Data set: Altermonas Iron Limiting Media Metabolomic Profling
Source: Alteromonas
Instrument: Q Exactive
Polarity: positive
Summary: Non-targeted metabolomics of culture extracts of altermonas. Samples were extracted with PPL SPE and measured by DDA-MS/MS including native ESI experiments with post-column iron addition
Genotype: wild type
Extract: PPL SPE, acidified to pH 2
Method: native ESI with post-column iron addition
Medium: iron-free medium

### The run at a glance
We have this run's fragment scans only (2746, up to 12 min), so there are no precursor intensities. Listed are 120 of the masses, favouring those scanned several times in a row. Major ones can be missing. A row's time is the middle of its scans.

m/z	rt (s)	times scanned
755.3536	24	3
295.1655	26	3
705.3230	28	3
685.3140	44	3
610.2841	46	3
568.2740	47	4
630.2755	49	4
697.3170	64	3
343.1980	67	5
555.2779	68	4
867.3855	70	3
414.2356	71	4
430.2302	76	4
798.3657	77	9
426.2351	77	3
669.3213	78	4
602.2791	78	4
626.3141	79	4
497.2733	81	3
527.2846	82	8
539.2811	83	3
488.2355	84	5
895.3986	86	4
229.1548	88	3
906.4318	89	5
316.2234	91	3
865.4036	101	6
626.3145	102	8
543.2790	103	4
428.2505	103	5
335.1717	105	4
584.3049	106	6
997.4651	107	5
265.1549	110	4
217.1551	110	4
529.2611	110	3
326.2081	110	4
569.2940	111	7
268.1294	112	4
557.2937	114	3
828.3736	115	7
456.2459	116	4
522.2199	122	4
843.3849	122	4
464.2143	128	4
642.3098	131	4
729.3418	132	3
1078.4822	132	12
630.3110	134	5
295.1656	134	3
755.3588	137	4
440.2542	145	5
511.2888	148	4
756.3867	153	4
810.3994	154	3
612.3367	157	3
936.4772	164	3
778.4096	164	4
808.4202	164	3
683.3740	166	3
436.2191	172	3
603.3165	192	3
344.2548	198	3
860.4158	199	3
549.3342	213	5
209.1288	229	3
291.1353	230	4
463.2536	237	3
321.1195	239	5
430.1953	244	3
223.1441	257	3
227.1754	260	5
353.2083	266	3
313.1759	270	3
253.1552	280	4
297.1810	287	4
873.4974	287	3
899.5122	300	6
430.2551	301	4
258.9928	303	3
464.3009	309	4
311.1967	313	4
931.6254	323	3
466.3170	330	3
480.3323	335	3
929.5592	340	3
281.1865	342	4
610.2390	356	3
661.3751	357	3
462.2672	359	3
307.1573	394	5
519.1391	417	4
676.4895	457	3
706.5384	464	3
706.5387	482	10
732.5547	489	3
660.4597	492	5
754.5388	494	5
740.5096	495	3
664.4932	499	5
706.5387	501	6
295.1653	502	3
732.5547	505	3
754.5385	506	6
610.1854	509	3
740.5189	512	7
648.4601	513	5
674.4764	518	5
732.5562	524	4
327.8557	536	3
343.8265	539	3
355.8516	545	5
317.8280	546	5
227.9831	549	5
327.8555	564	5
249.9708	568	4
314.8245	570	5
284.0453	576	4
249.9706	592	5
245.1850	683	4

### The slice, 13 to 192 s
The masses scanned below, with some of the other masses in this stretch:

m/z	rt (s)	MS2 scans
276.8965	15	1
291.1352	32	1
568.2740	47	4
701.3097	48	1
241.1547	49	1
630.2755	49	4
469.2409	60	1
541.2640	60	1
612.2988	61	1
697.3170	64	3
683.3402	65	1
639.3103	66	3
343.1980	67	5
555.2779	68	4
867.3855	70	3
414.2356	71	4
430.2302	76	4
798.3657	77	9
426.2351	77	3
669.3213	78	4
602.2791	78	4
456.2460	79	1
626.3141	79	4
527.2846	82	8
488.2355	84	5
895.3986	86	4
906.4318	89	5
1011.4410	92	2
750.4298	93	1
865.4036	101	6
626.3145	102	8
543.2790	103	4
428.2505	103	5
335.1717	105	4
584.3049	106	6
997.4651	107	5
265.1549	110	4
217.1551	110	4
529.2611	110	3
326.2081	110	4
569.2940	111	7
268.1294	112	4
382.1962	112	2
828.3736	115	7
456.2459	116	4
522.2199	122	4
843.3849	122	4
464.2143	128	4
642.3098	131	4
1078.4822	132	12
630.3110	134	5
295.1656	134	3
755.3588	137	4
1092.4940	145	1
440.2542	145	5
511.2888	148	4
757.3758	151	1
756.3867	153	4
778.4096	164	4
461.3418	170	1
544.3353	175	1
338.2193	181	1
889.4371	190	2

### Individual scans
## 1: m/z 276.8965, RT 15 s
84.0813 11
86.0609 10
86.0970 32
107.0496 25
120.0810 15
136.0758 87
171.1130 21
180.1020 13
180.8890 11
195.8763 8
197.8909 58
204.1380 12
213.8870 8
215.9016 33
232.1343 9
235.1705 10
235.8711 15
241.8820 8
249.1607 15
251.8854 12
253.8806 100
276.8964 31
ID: No annotation.

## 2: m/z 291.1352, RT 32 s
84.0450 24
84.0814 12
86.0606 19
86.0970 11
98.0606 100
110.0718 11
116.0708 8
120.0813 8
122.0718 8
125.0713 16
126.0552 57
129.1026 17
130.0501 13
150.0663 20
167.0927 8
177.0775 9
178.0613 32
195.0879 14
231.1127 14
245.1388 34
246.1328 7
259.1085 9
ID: Low-mass fragments fit 130.0501 C5H8NO3+, 129.1026 C6H13N2O+, 126.0552 C6H8NO2+, 125.0713 C6H9N2O+, 120.0813 C8H10N+, 116.0708 C5H10NO2+, 98.0606 C5H8NO+, 86.0970 C5H12N+, 86.0606 C4H8NO+, 84.0814 C5H10N+, 84.0450 C4H6NO+. Commonly read as 84.0450 (glutamate or glutamine fragment), though other structures fit.

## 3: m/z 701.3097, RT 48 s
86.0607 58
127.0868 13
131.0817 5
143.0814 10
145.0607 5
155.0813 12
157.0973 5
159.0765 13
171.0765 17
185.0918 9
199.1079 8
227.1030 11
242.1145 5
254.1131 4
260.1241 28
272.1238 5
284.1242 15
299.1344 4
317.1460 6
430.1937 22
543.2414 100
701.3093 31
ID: Low-mass fragments fit 171.0765 C7H11N2O3+, 159.0765 C6H11N2O3+, 157.0973 C7H13N2O2+, 143.0814 C6H11N2O2+, 127.0868 C6H11N2O+, 86.0607 C4H8NO+. Candidate ion formulas, none certain: C27H49N4O17+, score 0.27.

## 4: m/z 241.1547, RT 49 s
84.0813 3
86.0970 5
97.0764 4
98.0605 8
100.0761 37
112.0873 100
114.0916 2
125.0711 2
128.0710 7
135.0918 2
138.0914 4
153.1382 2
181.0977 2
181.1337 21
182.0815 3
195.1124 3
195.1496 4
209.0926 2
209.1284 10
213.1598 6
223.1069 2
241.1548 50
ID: Best ion formula, uncertain: C12H21N2O3+.

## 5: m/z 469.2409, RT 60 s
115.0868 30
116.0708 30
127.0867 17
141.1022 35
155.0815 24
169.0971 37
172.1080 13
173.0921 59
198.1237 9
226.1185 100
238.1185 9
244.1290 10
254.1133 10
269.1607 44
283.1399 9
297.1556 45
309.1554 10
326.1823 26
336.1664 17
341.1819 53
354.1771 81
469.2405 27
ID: Ion C20H33N6O7+, likely [M+H]+ of C20H32N6O7; structure open. Confidence 0.99. Class: Polypeptides.
Annotated peaks: 115.0868 C5H11N2O+; 116.0708 C5H10NO2+; 127.0867 C6H11N2O+; 141.1022 C7H13N2O+; 155.0815 C7H11N2O2+; 169.0971 C8H13N2O2+; 172.1080 C7H14N3O2+; 173.0921 C7H13N2O3+; 198.1237 C9H16N3O2+; 226.1185 C10H16N3O3+; 238.1185 C11H16N3O3+; 244.1290 C10H18N3O4+; 254.1133 C11H16N3O4+; 283.1399 C12H19N4O4+; 297.1556 C13H21N4O4+; 309.1554 C14H21N4O4+; 326.1823 C14H24N5O4+; 336.1664 C15H22N5O4+; 341.1819 C15H25N4O5+; 354.1771 C15H24N5O5+; 469.2405 precursor
Chance of each structure for C20H32N6O7 [M+H]+: 0.21 CC(N)C(=O)NCC(=O)N1CCCC1C(=O)NC(C)C(=O)NCC(=O)N1CCCC1C(=O)O (in silico); 0.79 not listed

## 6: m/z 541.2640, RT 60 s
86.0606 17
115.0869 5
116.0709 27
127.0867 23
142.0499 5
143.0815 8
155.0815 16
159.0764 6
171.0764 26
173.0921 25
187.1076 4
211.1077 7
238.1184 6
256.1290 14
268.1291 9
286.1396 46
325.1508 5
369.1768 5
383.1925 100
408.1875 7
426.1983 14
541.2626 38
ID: Ion C23H37N6O9+, likely [M+H]+ of C23H36N6O9; structure open. Confidence 0.95. Class: Polypeptides.
Annotated peaks: 86.0606 C4H8NO+; 115.0869 C5H11N2O+; 116.0709 C5H10NO2+; 127.0867 C6H11N2O+; 142.0499 C6H8NO3+; 143.0815 C6H11N2O2+; 155.0815 C7H11N2O2+; 159.0764 C6H11N2O3+; 171.0764 C7H11N2O3+; 173.0921 C7H13N2O3+; 187.1076 C8H15N2O3+; 211.1077 C10H15N2O3+; 238.1184 C11H16N3O3+; 256.1290 C11H18N3O4+; 268.1291 C12H18N3O4+; 286.1396 C12H20N3O5+; 369.1768 C16H25N4O6+; 383.1925 C17H27N4O6+; 408.1875 C18H26N5O6+; 426.1983 C18H28N5O7+; 541.2626 precursor

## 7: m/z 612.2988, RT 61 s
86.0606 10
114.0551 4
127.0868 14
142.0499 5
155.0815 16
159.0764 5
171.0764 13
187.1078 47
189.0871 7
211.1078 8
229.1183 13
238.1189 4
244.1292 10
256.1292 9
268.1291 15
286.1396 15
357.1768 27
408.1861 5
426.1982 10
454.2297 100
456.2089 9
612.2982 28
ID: Ion C26H42N7O10+, likely [M+H]+ of C26H41N7O10; structure open. Confidence 0.91.
Annotated peaks: 86.0606 C4H8NO+; 127.0868 C6H11N2O+; 142.0499 C6H8NO3+; 155.0815 C7H11N2O2+; 159.0764 C6H11N2O3+; 171.0764 C7H11N2O3+; 187.1078 C8H15N2O3+; 189.0871 C7H13N2O4+; 211.1078 C10H15N2O3+; 229.1183 C10H17N2O4+; 238.1189 C11H16N3O3+; 244.1292 C10H18N3O4+; 256.1292 C11H18N3O4+; 268.1291 C12H18N3O4+; 286.1396 C12H20N3O5+; 426.1982 C18H28N5O7+; 454.2297 C20H32N5O7+; 456.2089 C19H30N5O8+; 612.2982 precursor

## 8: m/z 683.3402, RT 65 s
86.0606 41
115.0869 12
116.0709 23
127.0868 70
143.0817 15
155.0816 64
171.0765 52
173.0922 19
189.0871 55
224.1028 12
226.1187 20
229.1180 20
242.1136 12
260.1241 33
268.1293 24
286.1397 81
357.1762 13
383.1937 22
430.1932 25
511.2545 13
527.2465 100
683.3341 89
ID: Ion C29H47N8O11+, likely [M+H]+ of C29H46N8O11; structure open. Confidence 0.82.
Annotated peaks: 86.0606 C4H8NO+; 115.0869 C5H11N2O+; 116.0709 C5H10NO2+; 127.0868 C6H11N2O+; 143.0817 C6H11N2O2+; 155.0816 C7H11N2O2+; 171.0765 C7H11N2O3+; 173.0922 C7H13N2O3+; 189.0871 C7H13N2O4+; 224.1028 C10H14N3O3+; 226.1187 C10H16N3O3+; 229.1180 C10H17N2O4+; 242.1136 C10H16N3O4+; 260.1241 C10H18N3O5+; 268.1293 C12H18N3O4+; 286.1397 C12H20N3O5+; 430.1932 C17H28N5O8+; 683.3341 precursor

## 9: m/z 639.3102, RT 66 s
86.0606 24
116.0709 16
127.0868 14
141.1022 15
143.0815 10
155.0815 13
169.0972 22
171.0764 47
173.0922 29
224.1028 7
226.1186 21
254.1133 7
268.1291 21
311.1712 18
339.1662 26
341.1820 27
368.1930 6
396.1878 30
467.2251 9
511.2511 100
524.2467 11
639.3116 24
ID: Ion C27H43N8O10+, likely [M+H]+ of C27H42N8O10; structure open. Confidence 0.93. Class: Polypeptides.
Annotated peaks: 86.0606 C4H8NO+; 116.0709 C5H10NO2+; 127.0868 C6H11N2O+; 141.1022 C7H13N2O+; 143.0815 C6H11N2O2+; 155.0815 C7H11N2O2+; 169.0972 C8H13N2O2+; 171.0764 C7H11N2O3+; 173.0922 C7H13N2O3+; 224.1028 C10H14N3O3+; 226.1186 C10H16N3O3+; 254.1133 C11H16N3O4+; 268.1291 C12H18N3O4+; 467.2251 C20H31N6O7+; 511.2511 C22H35N6O8+; 524.2467 C22H34N7O8+; 639.3116 precursor

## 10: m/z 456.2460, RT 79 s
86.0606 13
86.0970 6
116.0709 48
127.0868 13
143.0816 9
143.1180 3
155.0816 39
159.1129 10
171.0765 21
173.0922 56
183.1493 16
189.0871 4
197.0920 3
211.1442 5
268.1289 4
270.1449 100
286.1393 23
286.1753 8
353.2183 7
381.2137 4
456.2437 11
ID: Ion C20H34N5O7+, likely [M+H]+ of C20H33N5O7; structure open. Confidence 0.92. Class: Polypeptides. A better scan would help confirm this.
Annotated peaks: 86.0606 C4H8NO+; 86.0970 C5H12N+; 116.0709 C5H10NO2+; 127.0868 C6H11N2O+; 143.0816 C6H11N2O2+; 155.0816 C7H11N2O2+; 159.1129 C7H15N2O2+; 171.0765 C7H11N2O3+; 173.0922 C7H13N2O3+; 183.1493 C10H19N2O+; 189.0871 C7H13N2O4+; 211.1442 C11H19N2O2+; 270.1449 C12H20N3O4+; 286.1393 C12H20N3O5+; 286.1753 C13H24N3O4+; 353.2183 C17H29N4O4+; 456.2437 precursor

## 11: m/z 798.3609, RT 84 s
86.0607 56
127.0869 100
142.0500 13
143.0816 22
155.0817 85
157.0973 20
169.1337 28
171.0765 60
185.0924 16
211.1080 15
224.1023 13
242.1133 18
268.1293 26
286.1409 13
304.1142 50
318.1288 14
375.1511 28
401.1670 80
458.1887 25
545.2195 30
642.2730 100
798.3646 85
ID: Low-mass fragments fit 171.0765 C7H11N2O3+, 157.0973 C7H13N2O2+, 155.0817 C7H11N2O2+, 143.0816 C6H11N2O2+, 142.0500 C6H8NO3+, 127.0869 C6H11N2O+, 86.0607 C4H8NO+.

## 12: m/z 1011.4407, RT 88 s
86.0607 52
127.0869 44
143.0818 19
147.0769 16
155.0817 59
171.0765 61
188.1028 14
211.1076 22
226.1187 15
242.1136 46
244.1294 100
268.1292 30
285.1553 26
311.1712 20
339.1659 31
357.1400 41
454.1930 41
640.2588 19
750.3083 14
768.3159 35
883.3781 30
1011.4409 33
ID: Low-mass fragments fit 171.0765 C7H11N2O3+, 155.0817 C7H11N2O2+, 147.0769 C5H11N2O3+, 143.0818 C6H11N2O2+, 127.0869 C6H11N2O+, 86.0607 C4H8NO+.

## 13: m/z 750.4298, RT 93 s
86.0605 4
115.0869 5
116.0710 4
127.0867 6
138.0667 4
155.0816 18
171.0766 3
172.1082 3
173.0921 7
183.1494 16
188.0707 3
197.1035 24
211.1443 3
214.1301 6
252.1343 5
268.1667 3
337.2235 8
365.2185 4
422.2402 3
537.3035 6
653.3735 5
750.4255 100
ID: Ion C33H56N11O9+, likely [M+H]+ of C33H55N11O9; structure open. Confidence 0.83. Class: Polypeptides.
Annotated peaks: 86.0605 C4H8NO+; 115.0869 C5H11N2O+; 116.0710 C5H10NO2+; 127.0867 C6H11N2O+; 138.0667 C6H8N3O+; 155.0816 C7H11N2O2+; 171.0766 C7H11N2O3+; 172.1082 C7H14N3O2+; 173.0921 C7H13N2O3+; 183.1494 C10H19N2O+; 188.0707 C11H10NO2+; 197.1035 C8H13N4O2+; 211.1443 C11H19N2O2+; 214.1301 C8H16N5O2+; 252.1343 C12H18N3O3+; 268.1667 C13H22N3O3+; 537.3035 C25H41N6O7+; 653.3735 C28H49N10O8+ (loss of C5H7NO); 750.4255 precursor

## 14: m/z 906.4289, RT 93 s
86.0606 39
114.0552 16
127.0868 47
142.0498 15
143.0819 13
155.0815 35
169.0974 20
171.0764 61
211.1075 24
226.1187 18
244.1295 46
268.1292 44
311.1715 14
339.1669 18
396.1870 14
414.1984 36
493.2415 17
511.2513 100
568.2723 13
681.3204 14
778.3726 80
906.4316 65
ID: Best ion formula, uncertain: C39H60N11O14+. Confidence 0.52.
Annotated peaks: 86.0606 C4H8NO+; 114.0552 C5H8NO2+; 127.0868 C6H11N2O+; 142.0498 C6H8NO3+; 143.0819 C6H11N2O2+; 155.0815 C7H11N2O2+; 169.0974 C8H13N2O2+; 171.0764 C7H11N2O3+; 211.1075 C10H15N2O3+; 226.1187 C10H16N3O3+; 268.1292 C12H18N3O4+; 906.4316 precursor

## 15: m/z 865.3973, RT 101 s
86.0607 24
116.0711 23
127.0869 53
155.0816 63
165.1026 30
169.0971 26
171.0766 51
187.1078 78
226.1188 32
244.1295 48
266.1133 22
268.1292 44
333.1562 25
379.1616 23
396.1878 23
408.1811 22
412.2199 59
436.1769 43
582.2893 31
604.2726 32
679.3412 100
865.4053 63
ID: Low-mass fragments fit 171.0766 C7H11N2O3+, 165.1026 C9H13N2O+, 155.0816 C7H11N2O2+, 127.0869 C6H11N2O+, 116.0711 C5H10NO2+, 86.0607 C4H8NO+.

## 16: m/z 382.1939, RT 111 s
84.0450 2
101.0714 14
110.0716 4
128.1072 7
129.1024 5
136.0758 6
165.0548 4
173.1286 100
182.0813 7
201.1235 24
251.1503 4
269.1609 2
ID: Low-mass fragments fit 136.0758 C8H10NO+, 128.1072 C7H14NO+, 101.0714 C4H9N2O+.

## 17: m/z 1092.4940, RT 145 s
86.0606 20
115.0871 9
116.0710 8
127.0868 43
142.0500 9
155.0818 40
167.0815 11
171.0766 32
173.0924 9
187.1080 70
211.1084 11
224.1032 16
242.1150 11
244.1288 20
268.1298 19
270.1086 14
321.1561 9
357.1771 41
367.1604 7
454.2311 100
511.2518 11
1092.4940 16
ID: Low-mass fragments fit 173.0924 C7H13N2O3+, 171.0766 C7H11N2O3+, 155.0818 C7H11N2O2+, 142.0500 C6H8NO3+, 127.0868 C6H11N2O+, 116.0710 C5H10NO2+, 115.0871 C5H11N2O+, 86.0606 C4H8NO+.

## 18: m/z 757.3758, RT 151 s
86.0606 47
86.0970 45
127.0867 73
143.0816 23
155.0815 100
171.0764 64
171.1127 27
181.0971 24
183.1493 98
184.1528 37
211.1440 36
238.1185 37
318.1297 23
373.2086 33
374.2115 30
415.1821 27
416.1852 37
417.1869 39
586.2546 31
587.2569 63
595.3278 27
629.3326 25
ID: Low-mass fragments fit 171.0764 C7H11N2O3+, 143.0816 C6H11N2O2+, 127.0867 C6H11N2O+, 86.0970 C5H12N+, 86.0606 C4H8NO+. Commonly read as 86.0970 (leucine or isoleucine immonium), though other structures fit.

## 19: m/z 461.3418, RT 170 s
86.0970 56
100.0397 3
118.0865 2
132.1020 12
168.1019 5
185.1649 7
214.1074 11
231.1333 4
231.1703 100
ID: Low-mass fragments fit 132.1020 C6H14NO2+, 86.0970 C5H12N+. Commonly read as 86.0970 (leucine or isoleucine immonium), though other structures fit. Candidate ion formulas, none certain: C24H49N2O4S+, score 0.17.

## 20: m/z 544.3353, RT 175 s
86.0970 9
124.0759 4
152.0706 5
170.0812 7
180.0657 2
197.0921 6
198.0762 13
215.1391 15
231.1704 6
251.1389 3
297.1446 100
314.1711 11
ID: Low-mass fragments fit 86.0970 C5H12N+. Candidate ion formulas, none certain: C28H47N3NaO6+, score 0.10.

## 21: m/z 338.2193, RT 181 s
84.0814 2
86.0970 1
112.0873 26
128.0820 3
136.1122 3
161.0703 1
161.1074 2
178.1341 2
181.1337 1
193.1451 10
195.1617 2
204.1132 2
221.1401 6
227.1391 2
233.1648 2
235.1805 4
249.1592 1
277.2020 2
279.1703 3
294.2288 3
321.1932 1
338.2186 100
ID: Ion C16H28N5O3+, likely [M+H]+ of C16H27N5O3; structure open. Confidence 0.81.
Annotated peaks: 84.0814 C5H10N+; 86.0970 C5H12N+; 112.0873 C5H10N3+; 128.0820 C5H10N3O+; 136.1122 C9H14N+; 161.0703 C9H9N2O+; 161.1074 C10H13N2+; 178.1341 C10H16N3+; 181.1337 C10H17N2O+; 193.1451 C10H17N4+; 204.1132 C11H14N3O+; 227.1391 C11H19N2O3+; 233.1648 C14H21N2O+; 235.1805 C14H23N2O+; 249.1592 C14H21N2O2+ (loss of C2H7N3O); 277.2020 C15H25N4O+ (loss of CH3NO2); 279.1703 C15H23N2O3+ (loss of CH5N3); 294.2288 C15H28N5O+ (loss of CO2); 321.1932 C16H25N4O3+ (loss of NH3); 338.2186 precursor
Chance of each structure for C16H27N5O3 [M+H]+: 0.10 CC(C)C(NC(=O)C1CCCC(C2=CCN(C(=N)N)C2)N1)C(=O)O (in silico); 0.90 not listed

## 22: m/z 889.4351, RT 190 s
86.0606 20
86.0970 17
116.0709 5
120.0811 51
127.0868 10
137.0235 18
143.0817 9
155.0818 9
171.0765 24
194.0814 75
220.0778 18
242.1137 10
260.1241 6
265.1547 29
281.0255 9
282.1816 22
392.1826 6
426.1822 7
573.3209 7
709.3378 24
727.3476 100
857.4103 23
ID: Losses from the precursor: CH4O to 857.4103. Low-mass fragments fit 171.0765 C7H11N2O3+, 155.0818 C7H11N2O2+, 143.0817 C6H11N2O2+, 127.0868 C6H11N2O+, 120.0811 C8H10N+, 116.0709 C5H10NO2+, 86.0970 C5H12N+, 86.0606 C4H8NO+. Commonly read as 120.0811 (phenylalanine immonium), 86.0970 (leucine or isoleucine immonium), though other structures fit.

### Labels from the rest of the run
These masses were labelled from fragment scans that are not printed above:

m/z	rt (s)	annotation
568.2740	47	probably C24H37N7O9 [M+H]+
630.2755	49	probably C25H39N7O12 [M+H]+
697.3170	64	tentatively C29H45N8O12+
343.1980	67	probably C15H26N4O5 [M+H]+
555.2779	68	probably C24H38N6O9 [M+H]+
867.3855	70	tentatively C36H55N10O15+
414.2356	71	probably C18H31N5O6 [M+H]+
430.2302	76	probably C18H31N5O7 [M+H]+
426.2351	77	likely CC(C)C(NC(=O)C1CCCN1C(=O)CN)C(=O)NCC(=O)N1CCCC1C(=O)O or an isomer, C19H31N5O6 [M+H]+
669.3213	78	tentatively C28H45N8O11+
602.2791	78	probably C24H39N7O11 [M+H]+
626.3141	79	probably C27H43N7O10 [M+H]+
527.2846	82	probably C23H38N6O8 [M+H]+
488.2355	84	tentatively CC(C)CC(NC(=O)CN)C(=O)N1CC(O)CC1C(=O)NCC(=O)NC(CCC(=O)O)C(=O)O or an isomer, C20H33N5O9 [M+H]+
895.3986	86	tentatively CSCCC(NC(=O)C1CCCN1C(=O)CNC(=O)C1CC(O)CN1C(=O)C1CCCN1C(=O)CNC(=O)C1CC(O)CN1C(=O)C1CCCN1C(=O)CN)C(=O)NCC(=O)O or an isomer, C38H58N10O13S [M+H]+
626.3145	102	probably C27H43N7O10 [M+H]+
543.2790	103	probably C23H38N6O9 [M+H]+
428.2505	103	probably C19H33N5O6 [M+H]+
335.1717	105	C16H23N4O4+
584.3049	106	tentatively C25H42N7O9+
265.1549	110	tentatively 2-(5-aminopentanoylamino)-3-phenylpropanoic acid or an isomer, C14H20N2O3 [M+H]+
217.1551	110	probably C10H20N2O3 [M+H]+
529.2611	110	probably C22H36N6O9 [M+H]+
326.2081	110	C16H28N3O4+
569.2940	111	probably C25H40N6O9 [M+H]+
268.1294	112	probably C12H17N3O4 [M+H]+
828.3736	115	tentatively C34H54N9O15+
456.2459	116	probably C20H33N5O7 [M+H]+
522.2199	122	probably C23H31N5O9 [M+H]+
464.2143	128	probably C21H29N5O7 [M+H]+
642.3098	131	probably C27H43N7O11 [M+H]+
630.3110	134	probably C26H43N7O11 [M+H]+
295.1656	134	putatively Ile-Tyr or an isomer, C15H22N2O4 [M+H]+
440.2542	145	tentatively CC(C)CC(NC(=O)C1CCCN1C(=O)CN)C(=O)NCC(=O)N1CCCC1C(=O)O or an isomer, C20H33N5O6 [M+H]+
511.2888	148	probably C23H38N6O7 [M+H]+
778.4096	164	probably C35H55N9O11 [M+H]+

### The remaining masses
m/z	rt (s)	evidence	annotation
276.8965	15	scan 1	no label
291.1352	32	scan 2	no label
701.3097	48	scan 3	no label
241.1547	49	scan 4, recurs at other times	tentatively C12H21N2O3+ (perhaps background, or a peak's tail)
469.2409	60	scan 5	probably C20H32N6O7 [M+H]+
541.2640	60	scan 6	probably C23H36N6O9 [M+H]+
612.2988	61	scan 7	probably C26H41N7O10 [M+H]+
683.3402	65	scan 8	probably C29H46N8O11 [M+H]+
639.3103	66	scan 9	probably C27H42N8O10 [M+H]+
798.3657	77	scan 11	no label
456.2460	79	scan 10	probably C20H33N5O7 [M+H]+
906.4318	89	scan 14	tentatively C39H60N11O14+
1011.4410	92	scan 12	no label
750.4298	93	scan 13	probably C33H55N11O9 [M+H]+
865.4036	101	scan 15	no label
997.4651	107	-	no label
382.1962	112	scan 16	no label
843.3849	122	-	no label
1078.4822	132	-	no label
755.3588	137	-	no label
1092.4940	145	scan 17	no label
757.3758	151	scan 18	no label
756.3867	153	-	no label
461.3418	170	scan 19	no label
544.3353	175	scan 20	no label
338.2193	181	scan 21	probably C16H27N5O3 [M+H]+
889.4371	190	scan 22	no label